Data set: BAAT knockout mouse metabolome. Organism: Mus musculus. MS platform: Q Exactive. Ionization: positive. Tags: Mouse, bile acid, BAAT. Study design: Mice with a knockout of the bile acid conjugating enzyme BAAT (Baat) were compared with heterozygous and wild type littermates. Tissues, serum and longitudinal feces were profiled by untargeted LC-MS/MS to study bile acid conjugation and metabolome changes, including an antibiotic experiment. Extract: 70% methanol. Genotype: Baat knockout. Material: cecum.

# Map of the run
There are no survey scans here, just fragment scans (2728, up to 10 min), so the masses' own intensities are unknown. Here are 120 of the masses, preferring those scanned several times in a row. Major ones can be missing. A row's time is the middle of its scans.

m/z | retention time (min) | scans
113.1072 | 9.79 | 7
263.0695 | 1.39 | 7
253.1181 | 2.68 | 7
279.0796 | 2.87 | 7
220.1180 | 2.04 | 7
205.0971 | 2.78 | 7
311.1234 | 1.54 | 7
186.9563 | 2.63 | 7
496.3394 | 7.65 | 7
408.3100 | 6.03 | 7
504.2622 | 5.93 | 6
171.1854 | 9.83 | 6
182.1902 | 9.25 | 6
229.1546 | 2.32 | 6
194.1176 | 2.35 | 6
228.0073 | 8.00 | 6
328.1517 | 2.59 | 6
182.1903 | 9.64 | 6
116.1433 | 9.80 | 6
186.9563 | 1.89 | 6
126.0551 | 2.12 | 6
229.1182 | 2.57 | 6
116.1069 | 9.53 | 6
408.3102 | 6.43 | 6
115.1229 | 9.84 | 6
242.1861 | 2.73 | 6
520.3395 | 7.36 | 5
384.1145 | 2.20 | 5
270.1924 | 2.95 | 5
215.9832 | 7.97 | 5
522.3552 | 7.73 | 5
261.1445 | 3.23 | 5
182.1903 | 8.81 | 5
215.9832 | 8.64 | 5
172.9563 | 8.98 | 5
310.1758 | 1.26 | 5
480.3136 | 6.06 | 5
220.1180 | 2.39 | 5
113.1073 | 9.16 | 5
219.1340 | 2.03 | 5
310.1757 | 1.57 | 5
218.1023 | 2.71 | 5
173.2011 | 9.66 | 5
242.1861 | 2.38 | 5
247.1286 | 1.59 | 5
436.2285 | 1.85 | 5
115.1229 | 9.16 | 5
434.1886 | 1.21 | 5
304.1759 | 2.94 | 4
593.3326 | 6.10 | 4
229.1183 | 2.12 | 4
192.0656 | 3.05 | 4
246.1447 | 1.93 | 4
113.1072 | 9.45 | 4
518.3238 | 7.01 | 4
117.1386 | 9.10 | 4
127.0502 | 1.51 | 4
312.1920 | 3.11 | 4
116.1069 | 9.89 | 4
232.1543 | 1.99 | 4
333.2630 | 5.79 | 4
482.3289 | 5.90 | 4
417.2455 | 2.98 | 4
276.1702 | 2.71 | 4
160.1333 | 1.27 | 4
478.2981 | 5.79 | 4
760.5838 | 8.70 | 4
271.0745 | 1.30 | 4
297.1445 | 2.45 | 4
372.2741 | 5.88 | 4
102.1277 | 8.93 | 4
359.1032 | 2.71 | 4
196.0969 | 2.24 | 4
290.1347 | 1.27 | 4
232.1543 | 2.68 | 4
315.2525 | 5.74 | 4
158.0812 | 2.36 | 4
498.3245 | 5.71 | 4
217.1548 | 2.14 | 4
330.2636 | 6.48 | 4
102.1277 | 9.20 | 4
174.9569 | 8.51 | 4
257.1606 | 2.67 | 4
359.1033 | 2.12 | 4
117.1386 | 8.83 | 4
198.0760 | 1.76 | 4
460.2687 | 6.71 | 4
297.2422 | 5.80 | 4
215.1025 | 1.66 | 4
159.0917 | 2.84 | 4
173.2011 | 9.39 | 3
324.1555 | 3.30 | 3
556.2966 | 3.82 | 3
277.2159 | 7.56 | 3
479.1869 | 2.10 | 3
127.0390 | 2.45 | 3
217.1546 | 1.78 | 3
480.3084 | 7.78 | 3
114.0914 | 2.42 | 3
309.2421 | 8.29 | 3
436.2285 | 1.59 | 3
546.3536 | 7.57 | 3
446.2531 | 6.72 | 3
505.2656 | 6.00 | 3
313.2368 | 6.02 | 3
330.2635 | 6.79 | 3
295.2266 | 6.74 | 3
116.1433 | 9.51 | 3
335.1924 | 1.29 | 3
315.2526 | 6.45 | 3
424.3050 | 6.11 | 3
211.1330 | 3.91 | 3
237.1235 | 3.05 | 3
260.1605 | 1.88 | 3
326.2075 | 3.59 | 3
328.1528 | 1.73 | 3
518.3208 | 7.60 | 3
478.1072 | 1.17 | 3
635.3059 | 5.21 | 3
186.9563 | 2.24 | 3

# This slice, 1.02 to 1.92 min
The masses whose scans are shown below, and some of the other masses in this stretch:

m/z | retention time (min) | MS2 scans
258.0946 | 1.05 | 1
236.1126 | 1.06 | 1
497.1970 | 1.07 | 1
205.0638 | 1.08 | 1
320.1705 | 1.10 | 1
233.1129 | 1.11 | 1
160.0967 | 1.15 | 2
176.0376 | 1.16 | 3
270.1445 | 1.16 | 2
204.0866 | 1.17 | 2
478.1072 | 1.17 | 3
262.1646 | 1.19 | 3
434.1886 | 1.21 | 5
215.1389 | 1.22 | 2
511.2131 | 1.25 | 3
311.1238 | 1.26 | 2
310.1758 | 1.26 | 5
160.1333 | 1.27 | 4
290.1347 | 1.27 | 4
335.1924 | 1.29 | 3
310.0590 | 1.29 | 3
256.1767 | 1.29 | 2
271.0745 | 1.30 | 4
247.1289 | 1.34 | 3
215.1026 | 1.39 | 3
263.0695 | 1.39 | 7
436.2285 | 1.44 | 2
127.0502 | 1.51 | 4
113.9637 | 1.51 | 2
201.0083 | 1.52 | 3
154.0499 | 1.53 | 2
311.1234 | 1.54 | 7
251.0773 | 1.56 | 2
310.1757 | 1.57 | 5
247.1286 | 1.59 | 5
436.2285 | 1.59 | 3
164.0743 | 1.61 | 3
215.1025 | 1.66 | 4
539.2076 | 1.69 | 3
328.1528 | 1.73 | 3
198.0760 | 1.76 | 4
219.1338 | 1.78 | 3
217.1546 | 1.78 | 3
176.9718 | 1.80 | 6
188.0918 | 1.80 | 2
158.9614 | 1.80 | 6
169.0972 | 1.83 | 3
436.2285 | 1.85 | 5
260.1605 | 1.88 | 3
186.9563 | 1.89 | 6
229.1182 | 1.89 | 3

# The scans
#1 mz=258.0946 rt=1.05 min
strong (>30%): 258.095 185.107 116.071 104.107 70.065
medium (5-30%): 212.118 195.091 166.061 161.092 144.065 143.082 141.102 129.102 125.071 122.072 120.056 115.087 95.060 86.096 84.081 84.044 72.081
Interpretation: Ion formula C9H17NNaO6+; adduct and structure open. This ion alone may not settle the call. (p = 0.94).
Assigned peaks: 258.095 C9H17NNaO6+ (precursor); 144.065 C6H10NO3+; 116.071 C5H10NO2+; 104.107 C5H14NO+; 86.096 C5H12N+; 84.081 C5H10N+; 84.044 C4H6NO+; 72.081 C4H10N+; 70.065 C4H8N+

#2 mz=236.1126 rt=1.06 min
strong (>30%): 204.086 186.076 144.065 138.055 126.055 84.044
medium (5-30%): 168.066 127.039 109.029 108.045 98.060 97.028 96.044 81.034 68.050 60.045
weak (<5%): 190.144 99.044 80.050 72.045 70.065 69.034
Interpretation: [M+H]+ of C9H17NO6; probably Methyl 2-acetamido-2-deoxy-glucopyranoside, COC1OC(CO)C(O)C(O)C1NC(C)=O or a near isomer. (p = 0.84). Class: Organooxygen compounds.
Assigned peaks: 204.086 C8H14NO5+ (CH4O lost); 186.076 C8H12NO4+; 168.066 C8H10NO3+; 144.065 C6H10NO3+ (C3H8O3 lost); 138.055 C7H8NO2+; 127.039 C6H7O3+; 126.055 C6H8NO2+; 109.029 C6H5O2+; 108.045 C6H6NO+; 99.044 C5H7O2+; 98.060 C5H8NO+; 97.028 C5H5O2+; 96.044 C5H6NO+; 84.044 C4H6NO+; 81.034 C5H5O+; 72.045 C3H6NO+; 68.050 C4H6N+; 60.045 C2H6NO+
Structure candidates for C9H17NO6 [M+H]+, most likely first: Methyl 2-acetamido-2-deoxy-glucopyranoside, COC1OC(CO)C(O)C(O)C1NC(C)=O: 30%; COC1OC(CO)C(O)C(NC(C)=O)C1O: 4%; COC1OC(C(O)CO)C(O)C1NC(C)=O: 3%; other: 63%

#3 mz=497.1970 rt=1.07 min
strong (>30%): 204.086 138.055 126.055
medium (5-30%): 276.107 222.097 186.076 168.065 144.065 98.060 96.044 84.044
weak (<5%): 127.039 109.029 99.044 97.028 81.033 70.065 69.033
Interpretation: [M+H]+, C19H32N2O13, C1(O)C(CO)OC(OC2C(CO)OC(O)C(NC(C)=O)C2OC(C)C(=O)O)C(NC(C)=O)C1O, (NAG)(NAM)-None [level 2]. (Organic oxygen compounds > Organooxygen compounds).
Assigned peaks: 276.107 C11H18NO7+ (piece *C1C(CO)OC(O)C(NC(C)=O)C1OC(C)C(=O)O); 204.086 C8H14NO5+ HexNAc oxonium; 186.076 C8H12NO4+; 168.065 C8H10NO3+; 144.065 C6H10NO3+; 138.055 C7H8NO2+; 126.055 C6H8NO2+; 98.060 C5H8NO+; 84.044 C4H6NO+

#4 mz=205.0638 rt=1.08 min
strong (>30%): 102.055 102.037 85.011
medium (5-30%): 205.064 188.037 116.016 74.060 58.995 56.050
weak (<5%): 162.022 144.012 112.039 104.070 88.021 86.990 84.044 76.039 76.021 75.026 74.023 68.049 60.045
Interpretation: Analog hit: Cys-gly | NC(CS)C(=O)NCC(=O)O | [M+H]+ | delta +26.0157 | +C2H2. Ion C7H13N2O3S+, neutral C7H12N2O3S. The link is tentative.
Assigned peaks: 205.064 C7H13N2O3S+ (precursor); 188.037 C7H10NO3S+ (NH3 lost); 162.022 C5H8NO3S+ (C2H5N lost); 144.012 C5H6NO2S+ (C2H7NO lost); 116.016 C4H6NOS+ (C3H7NO2 lost); 112.039 C5H6NO2+ (C2H7NOS lost); 102.055 C4H8NO2+; 102.037 C4H8NS+; 88.021 C3H6NS+; 86.990 C3H3OS+; 85.011 C4H5S+; 76.039 C2H6NO2+; 76.021 C2H6NS+; 58.995 C2H3S+

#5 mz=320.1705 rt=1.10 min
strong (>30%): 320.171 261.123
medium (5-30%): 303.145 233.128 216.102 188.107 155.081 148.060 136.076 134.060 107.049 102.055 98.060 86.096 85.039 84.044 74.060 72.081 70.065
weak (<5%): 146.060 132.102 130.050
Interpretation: Likely formula C15H21N5O3 ([M+H]+, ion C15H22N5O3+). (p = 0.96).
Assigned peaks: 320.171 C15H22N5O3+ (precursor); 303.145 C15H19N4O3+ (NH3 lost); 261.123 C14H17N2O3+ (CH5N3 lost); 233.128 C13H17N2O2+ (C2H5N3O lost); 216.102 C13H14NO2+; 188.107 C12H14NO+; 155.081 C7H11N2O2+; 146.060 C9H8NO+; 136.076 C8H10NO+; 134.060 C8H8NO+; 132.102 C6H14NO2+; 130.050 C5H8NO3+; 107.049 C7H7O+; 102.055 C4H8NO2+; 98.060 C5H8NO+; 86.096 C5H12N+; 85.039 C3H5N2O+; 84.044 C4H6NO+; 74.060 C3H8NO+; 72.081 C4H10N+; 70.065 C4H8N+
Structure candidates for C15H21N5O3 [M+H]+, most likely first: N=C(N)NCCCC1NC(=O)C(Cc2ccc(O)cc2)NC1=O: 50%; other: 50%

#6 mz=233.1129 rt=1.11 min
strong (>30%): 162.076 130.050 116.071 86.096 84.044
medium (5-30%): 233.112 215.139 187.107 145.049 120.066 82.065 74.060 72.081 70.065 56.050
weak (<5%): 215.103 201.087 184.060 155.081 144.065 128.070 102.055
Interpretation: Likely formula C9H16N2O5 ([M+H]+, ion C9H17N2O5+). (p = 0.98). Class: Carboxylic acids and derivatives.
Assigned peaks: 233.112 C9H17N2O5+ (precursor); 187.107 C8H15N2O3+ (CH2O2 lost); 162.076 C6H12NO4+ (C3H5NO lost); 155.081 C7H11N2O2+ (C2H6O3 lost); 145.049 C6H9O4+ (C3H8N2O lost); 130.050 C5H8NO3+; 128.070 C6H10NO2+; 120.066 C4H10NO3+; 116.071 C5H10NO2+; 102.055 C4H8NO2+; 86.096 C5H12N+; 84.044 C4H6NO+; 82.065 C5H8N+; 74.060 C3H8NO+; 72.081 C4H10N+; 70.065 C4H8N+; 56.050 C3H6N+

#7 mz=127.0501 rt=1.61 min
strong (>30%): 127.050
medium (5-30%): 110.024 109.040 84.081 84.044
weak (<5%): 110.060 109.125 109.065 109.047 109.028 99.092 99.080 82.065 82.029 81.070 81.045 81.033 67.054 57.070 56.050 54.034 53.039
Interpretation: [M+H]+ of C5H6N2O2, probably Thymine, Cc1cnc(O)nc1O. (p = 0.88). Class: Diazines.
Assigned peaks: 127.050 C5H7N2O2+ (precursor); 110.024 C5H4NO2+ (NH3 lost); 109.040 C5H5N2O+ (H2O lost); 84.044 C4H6NO+ (HNCO lost); 82.029 C4H4NO+ (CH3NO lost); 81.045 C4H5N2+ (CH2O2 lost); 56.050 C3H6N+ (C2HNO2 lost); 54.034 C3H4N+ (C2H3NO2 lost); 53.039 C4H5+ (CH2N2O2 lost)
Structure candidates for C5H6N2O2 [M+H]+, most likely first: Thymine, Cc1cnc(O)nc1O: 88%; other: 12%

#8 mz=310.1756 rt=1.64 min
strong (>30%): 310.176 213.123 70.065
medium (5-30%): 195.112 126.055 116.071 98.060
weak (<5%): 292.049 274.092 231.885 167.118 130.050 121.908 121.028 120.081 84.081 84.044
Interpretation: [M+H]+ of C15H23N3O4; probably Pro-Pro-Pro, O=C(O)C1CCCN1C(=O)C1CCCN1C(=O)C1CCCN1 or a near isomer. (p = 0.79). Class: Polypeptides.
Assigned peaks: 310.176 C15H24N3O4+ (precursor); 213.123 C10H17N2O3+ (C5H7NO lost); 195.112 C10H15N2O2+; 126.055 C6H8NO2+; 116.071 C5H10NO2+; 98.060 C5H8NO+; 70.065 C4H8N+

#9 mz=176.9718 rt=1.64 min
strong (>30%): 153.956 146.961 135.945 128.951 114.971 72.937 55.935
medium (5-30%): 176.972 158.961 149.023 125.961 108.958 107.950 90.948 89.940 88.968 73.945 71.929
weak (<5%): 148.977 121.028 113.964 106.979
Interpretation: Reads as inorganic or metal-containing ion. (p = 0.80)

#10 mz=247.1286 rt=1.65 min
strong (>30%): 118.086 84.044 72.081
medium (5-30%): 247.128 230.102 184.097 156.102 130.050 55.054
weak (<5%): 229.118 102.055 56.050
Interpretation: [M+H]+ of C10H18N2O5, probably gamma-glutamylvaline, CC(C)C(NC(=O)CCC(N)C(=O)O)C(=O)O. (p = 0.71). Class: Carboxylic acids and derivatives.
Assigned peaks: 247.128 C10H19N2O5+ (precursor); 230.102 C10H16NO5+ (NH3 lost); 184.097 C9H14NO3+ (CH5NO2 lost); 156.102 C8H14NO2+ (C2H5NO3 lost); 130.050 C5H8NO3+ (piece *C(=O)CCC(N)C(=O)O); 118.086 C5H12NO2+ (piece *NC(C(=O)O)C(C)C); 84.044 C4H6NO+; 72.081 C4H10N+ valine immonium; 55.054 C4H7+
Structure candidates for C10H18N2O5 [M+H]+, most likely first: gamma-glutamylvaline, CC(C)C(NC(=O)CCC(N)C(=O)O)C(=O)O: 71%; 2-amino-5-[[(1S)-1-carboxybutyl]amino]-5-oxopentanoic acid, CCCC(NC(=O)CCC(N)C(=O)O)C(=O)O: 4%; other: 25%

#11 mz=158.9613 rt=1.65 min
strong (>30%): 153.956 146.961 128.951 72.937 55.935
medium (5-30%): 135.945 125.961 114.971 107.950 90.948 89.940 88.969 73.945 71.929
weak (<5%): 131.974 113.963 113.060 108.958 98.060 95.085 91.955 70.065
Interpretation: Reads as salt cluster ion. (p = 0.80)

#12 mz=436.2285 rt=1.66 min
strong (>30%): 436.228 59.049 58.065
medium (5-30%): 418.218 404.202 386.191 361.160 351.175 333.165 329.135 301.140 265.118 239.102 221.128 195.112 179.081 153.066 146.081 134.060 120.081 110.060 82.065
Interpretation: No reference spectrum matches. Formula candidates: C18H34N3O9+, score 0.46. Neutral losses: CH4O to 404.202. By mass alone: 153.066 C7H9N2O2+, 146.081 C6H12NO3+, 120.081 C8H10N+, 110.060 C6H8NO+, 82.065 C5H8N+, 59.049 C3H7O+, 58.065 C3H8N+.

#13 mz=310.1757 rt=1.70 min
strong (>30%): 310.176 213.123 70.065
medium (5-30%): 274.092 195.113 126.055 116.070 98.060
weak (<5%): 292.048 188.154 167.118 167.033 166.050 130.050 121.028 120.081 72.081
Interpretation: [M+H]+ of C15H23N3O4; probably Pro-Pro-Pro, O=C(O)C1CCCN1C(=O)C1CCCN1C(=O)C1CCCN1 or a near isomer. (p = 0.79). Class: Polypeptides.
Assigned peaks: 310.176 C15H24N3O4+ (precursor); 213.123 C10H17N2O3+ (C5H7NO lost); 195.113 C10H15N2O2+; 126.055 C6H8NO2+; 121.028 C7H5O2+; 116.070 C5H10NO2+; 98.060 C5H8NO+; 70.065 C4H8N+

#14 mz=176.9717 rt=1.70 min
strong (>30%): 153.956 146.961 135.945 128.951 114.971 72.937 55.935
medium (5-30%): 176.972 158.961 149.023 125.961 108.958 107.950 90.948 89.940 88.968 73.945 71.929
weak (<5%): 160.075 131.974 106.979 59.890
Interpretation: Reads as inorganic or metal-containing ion. (p = 0.80)

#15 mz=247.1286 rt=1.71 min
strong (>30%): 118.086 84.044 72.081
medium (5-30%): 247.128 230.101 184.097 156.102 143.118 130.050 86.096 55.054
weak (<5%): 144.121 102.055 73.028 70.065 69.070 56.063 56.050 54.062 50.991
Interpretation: [M+H]+ of C10H18N2O5, probably gamma-glutamylvaline, CC(C)C(NC(=O)CCC(N)C(=O)O)C(=O)O. (p = 0.71). Class: Carboxylic acids and derivatives.
Assigned peaks: 247.128 C10H19N2O5+ (precursor); 230.101 C10H16NO5+ (NH3 lost); 184.097 C9H14NO3+ (CH5NO2 lost); 156.102 C8H14NO2+ (C2H5NO3 lost); 143.118 C7H15N2O+; 130.050 C5H8NO3+ (piece *C(=O)CCC(N)C(=O)O); 118.086 C5H12NO2+ (piece *NC(C(=O)O)C(C)C); 86.096 C5H12N+; 84.044 C4H6NO+; 72.081 C4H10N+ valine immonium; 55.054 C4H7+
Structure candidates for C10H18N2O5 [M+H]+, most likely first: gamma-glutamylvaline, CC(C)C(NC(=O)CCC(N)C(=O)O)C(=O)O: 71%; 2-amino-5-[[(1S)-1-carboxybutyl]amino]-5-oxopentanoic acid, CCCC(NC(=O)CCC(N)C(=O)O)C(=O)O: 4%; other: 25%

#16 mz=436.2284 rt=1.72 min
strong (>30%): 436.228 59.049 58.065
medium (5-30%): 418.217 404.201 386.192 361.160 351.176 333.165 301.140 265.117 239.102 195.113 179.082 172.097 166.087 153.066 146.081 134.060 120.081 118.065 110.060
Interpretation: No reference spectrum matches. Formula candidates: C18H34N3O9+, score 0.41. Neutral losses: H2O to 418.217, CH4O to 404.201. By mass alone: 172.097 C8H14NO3+, 166.087 C9H12NO2+, 153.066 C7H9N2O2+, 146.081 C6H12NO3+, 120.081 C8H10N+, 118.065 C8H8N+, 110.060 C6H8NO+, 59.049 C3H7O+, 58.065 C3H8N+. Often a marker: 120.081 (phenylalanine immonium); isomers are possible.

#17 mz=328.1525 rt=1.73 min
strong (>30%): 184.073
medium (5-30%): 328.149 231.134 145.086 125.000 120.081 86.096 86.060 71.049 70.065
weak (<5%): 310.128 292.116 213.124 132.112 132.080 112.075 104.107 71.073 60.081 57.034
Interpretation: Likely formula C12H26NO7P ([M+H]+, ion C12H27NO7P+). (p = 0.75). Class: Glycerophospholipids. This scan alone may not settle the call.
Assigned peaks: 328.149 C12H27NO7P+ (precursor); 184.073 C5H15NO4P+; 145.086 C7H13O3+; 125.000 C2H6O4P+; 120.081 C8H10N+; 86.096 C5H12N+; 86.060 C4H8NO+; 71.049 C4H7O+; 70.065 C4H8N+; 60.081 C3H10N+

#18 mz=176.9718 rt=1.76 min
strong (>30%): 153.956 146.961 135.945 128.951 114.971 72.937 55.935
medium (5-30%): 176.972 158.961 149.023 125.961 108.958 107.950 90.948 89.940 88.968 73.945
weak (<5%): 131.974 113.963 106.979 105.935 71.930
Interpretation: Reads as inorganic or metal-containing ion. (p = 0.80)

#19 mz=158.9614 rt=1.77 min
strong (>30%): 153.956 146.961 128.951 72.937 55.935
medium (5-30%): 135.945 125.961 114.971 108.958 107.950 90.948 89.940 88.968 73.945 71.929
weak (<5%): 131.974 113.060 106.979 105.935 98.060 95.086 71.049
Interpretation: Reads as salt cluster ion. (p = 0.80)

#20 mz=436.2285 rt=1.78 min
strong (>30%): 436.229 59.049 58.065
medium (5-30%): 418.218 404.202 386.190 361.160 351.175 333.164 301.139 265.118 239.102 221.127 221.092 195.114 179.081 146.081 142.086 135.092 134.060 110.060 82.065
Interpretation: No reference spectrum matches. Formula candidates: C18H34N3O9+, score 0.43. Neutral losses: H2O to 418.218, CH4O to 404.202. By mass alone: 146.081 C6H12NO3+, 142.086 C7H12NO2+, 135.092 C8H11N2+, 110.060 C6H8NO+, 82.065 C5H8N+, 59.049 C3H7O+, 58.065 C3H8N+.

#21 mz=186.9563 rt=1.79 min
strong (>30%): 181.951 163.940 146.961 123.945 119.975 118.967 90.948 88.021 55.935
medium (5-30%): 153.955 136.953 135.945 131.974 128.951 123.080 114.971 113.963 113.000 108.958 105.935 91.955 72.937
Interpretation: Reads as inorganic or metal-containing ion. (p = 0.80)

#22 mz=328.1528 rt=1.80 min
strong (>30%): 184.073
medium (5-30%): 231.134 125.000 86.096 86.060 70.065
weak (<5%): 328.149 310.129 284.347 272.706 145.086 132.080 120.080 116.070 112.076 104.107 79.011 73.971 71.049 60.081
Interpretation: Likely formula C12H26NO7P ([M+H]+, ion C12H27NO7P+). (p = 0.73). Class: Glycerophospholipids. This scan alone may not settle the call.
Assigned peaks: 328.149 C12H27NO7P+ (precursor); 184.073 C5H15NO4P+; 132.080 C9H10N+; 125.000 C2H6O4P+; 86.096 C5H12N+; 86.060 C4H8NO+; 71.049 C4H7O+; 70.065 C4H8N+; 60.081 C3H10N+

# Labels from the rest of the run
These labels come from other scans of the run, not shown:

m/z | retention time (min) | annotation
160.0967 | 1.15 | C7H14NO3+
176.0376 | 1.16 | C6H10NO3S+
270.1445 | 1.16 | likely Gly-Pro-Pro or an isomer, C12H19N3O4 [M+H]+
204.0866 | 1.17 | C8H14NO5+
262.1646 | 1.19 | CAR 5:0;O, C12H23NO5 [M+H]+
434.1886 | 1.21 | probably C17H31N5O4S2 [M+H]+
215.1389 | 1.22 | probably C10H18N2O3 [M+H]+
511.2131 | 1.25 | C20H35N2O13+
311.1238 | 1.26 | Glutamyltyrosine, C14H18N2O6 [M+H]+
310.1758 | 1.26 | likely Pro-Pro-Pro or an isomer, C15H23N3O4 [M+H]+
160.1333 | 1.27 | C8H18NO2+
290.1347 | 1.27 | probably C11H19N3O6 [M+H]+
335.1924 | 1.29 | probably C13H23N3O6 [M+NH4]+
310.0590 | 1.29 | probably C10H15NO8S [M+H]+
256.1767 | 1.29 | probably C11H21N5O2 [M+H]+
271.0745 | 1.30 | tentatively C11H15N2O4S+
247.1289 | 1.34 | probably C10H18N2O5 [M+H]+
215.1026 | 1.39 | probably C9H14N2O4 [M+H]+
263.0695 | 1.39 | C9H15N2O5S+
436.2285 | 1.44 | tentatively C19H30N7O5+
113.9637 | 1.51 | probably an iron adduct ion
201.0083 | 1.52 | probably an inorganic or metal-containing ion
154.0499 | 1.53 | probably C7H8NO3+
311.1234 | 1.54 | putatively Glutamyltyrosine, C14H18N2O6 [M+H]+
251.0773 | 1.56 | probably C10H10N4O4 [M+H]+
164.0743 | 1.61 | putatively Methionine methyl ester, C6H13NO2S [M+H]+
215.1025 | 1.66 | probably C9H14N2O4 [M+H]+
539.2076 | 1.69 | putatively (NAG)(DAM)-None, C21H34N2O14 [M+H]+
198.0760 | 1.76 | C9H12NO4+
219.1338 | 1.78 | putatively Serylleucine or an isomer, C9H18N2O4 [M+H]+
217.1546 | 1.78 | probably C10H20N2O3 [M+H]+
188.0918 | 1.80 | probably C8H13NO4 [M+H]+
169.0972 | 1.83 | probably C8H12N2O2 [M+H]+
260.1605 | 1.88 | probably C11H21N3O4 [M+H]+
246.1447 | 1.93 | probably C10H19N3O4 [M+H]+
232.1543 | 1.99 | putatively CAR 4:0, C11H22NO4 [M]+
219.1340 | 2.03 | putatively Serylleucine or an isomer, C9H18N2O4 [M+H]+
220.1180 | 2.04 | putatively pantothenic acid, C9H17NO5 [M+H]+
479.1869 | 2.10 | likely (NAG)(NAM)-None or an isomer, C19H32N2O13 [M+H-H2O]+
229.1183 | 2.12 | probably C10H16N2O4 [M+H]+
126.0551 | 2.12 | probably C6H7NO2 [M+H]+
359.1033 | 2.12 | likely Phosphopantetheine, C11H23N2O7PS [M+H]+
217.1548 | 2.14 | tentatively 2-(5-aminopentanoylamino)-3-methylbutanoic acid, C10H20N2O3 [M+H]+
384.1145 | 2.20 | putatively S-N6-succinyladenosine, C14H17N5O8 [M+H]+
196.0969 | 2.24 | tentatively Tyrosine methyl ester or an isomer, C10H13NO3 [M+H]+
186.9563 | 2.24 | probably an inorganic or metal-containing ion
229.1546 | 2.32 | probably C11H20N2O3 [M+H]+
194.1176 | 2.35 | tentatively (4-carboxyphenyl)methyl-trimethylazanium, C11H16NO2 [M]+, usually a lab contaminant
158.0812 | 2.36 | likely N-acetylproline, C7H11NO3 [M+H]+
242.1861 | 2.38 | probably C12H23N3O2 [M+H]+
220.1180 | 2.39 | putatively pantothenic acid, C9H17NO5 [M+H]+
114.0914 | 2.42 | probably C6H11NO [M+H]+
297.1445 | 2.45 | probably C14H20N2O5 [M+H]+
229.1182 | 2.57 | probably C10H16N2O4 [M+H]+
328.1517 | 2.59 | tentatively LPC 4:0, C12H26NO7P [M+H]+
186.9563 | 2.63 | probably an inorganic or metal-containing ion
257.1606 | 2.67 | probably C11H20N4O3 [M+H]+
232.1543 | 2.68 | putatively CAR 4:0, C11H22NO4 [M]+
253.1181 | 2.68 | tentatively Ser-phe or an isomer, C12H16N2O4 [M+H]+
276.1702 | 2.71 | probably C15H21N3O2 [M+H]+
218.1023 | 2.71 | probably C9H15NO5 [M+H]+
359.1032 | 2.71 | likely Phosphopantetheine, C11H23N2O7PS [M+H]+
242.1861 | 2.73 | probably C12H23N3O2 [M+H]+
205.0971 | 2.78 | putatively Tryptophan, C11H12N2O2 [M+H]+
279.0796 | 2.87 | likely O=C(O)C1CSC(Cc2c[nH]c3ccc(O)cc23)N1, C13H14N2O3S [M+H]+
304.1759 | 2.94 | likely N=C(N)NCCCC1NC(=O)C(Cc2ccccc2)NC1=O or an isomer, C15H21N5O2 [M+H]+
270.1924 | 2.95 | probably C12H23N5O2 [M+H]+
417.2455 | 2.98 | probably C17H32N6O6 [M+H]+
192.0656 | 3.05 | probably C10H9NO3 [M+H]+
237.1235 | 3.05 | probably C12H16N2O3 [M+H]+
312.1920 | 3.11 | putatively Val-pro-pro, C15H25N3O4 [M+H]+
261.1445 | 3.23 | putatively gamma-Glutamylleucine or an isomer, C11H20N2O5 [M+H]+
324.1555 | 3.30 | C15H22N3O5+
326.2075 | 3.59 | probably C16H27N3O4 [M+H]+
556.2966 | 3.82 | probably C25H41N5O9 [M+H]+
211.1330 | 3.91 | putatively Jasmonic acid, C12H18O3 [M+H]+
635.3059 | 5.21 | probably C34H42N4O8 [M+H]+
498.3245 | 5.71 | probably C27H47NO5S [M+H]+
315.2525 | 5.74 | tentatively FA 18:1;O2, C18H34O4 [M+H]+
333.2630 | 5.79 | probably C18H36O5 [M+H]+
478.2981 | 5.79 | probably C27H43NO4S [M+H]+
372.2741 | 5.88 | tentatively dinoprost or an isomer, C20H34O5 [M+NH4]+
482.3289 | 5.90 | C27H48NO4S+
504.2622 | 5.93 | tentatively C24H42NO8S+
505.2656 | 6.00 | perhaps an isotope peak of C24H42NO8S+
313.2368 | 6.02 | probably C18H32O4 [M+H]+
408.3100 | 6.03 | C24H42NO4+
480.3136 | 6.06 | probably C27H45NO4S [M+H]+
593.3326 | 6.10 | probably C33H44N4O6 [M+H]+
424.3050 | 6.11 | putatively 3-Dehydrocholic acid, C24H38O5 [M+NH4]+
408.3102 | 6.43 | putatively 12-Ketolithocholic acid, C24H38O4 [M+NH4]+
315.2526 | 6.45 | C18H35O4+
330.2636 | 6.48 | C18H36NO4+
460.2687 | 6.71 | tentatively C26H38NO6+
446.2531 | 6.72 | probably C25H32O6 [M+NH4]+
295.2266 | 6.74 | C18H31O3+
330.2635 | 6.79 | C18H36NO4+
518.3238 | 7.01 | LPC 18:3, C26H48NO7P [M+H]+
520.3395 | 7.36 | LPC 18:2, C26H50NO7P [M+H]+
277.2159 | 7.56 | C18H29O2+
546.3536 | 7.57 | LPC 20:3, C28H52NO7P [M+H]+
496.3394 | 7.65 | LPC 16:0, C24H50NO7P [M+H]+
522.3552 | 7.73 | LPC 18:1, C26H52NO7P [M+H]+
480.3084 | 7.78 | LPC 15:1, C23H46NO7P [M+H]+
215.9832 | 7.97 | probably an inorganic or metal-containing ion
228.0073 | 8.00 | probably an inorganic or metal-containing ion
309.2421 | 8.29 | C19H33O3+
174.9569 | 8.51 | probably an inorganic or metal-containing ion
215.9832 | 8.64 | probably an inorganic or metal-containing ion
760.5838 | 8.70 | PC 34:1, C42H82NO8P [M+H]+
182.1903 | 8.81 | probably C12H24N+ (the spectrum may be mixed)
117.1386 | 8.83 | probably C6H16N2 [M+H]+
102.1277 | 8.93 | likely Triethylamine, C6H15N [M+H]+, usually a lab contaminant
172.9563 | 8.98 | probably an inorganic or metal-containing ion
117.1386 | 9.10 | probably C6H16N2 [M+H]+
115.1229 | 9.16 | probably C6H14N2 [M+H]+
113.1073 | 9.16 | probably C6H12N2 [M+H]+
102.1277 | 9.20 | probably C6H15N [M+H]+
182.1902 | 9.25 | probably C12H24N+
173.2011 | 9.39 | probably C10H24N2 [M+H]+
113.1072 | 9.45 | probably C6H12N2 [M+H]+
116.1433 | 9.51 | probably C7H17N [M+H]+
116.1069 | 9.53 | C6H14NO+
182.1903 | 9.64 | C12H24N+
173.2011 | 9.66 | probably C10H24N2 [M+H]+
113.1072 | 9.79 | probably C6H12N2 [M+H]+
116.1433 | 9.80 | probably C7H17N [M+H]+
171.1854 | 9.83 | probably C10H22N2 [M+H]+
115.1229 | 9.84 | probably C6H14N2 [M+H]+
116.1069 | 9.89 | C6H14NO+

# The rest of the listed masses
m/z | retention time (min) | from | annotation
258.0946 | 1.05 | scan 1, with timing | probably [M+Na]+ of the molecule that gives 236.1126 (likely Methyl 2-acetamido-2-deoxy-glucopyranoside or an isomer)
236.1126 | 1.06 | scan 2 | likely Methyl 2-acetamido-2-deoxy-glucopyranoside or an isomer, C9H17NO6 [M+H]+
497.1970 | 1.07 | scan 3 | putatively (NAG)(NAM)-None, C19H32N2O13 [M+H]+
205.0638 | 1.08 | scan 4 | probably C7H12N2O3S [M+H]+
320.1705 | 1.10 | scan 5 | probably C15H21N5O3 [M+H]+
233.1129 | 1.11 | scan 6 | probably C9H16N2O5 [M+H]+
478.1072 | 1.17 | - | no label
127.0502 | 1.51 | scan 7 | likely Thymine, C5H6N2O2 [M+H]+
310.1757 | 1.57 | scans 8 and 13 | likely Pro-Pro-Pro or an isomer, C15H23N3O4 [M+H]+
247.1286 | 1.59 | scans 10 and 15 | likely gamma-glutamylvaline, C10H18N2O5 [M+H]+
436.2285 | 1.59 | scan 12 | no label
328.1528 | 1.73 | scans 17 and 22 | probably C12H26NO7P [M+H]+
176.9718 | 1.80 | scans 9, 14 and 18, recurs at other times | probably an inorganic or metal-containing ion (perhaps background, or a peak's tail)
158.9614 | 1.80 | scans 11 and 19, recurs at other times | probably a salt cluster ion (perhaps background, or a peak's tail)
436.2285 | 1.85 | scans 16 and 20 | no label
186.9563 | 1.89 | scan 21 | probably an inorganic or metal-containing ion
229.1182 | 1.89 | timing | probably [M+H-NH3]+ of the molecule that gives 246.1447 (C10H19N3O4)
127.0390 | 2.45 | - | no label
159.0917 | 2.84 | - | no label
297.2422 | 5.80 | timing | probably [M+H-H2O]+ of the molecule that gives 315.2525 (tentatively FA 18:1;O2)
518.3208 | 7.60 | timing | probably [M+Na]+ of the molecule that gives 496.3394 (LPC 16:0)

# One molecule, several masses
- At 1.06 min, 2 masses probably come from one molecule, likely Methyl 2-acetamido-2-deoxy-glucopyranoside or an isomer (C9H17NO6): 236.1126 [M+H]+ and 258.0946 [M+Na]+.
- At 1.93 min, 2 masses probably come from one molecule, C10H19N3O4: 246.1447 [M+H]+ and 229.1182 [M+H-NH3]+.
- At 5.74 min, 2 masses probably come from one molecule, tentatively FA 18:1;O2 (C18H34O4): 315.2525 [M+H]+ and 297.2422 [M+H-H2O]+.
- At 7.65 min, 2 masses probably come from one molecule, LPC 16:0 (C24H50NO7P): 496.3394 [M+H]+ and 518.3208 [M+Na]+.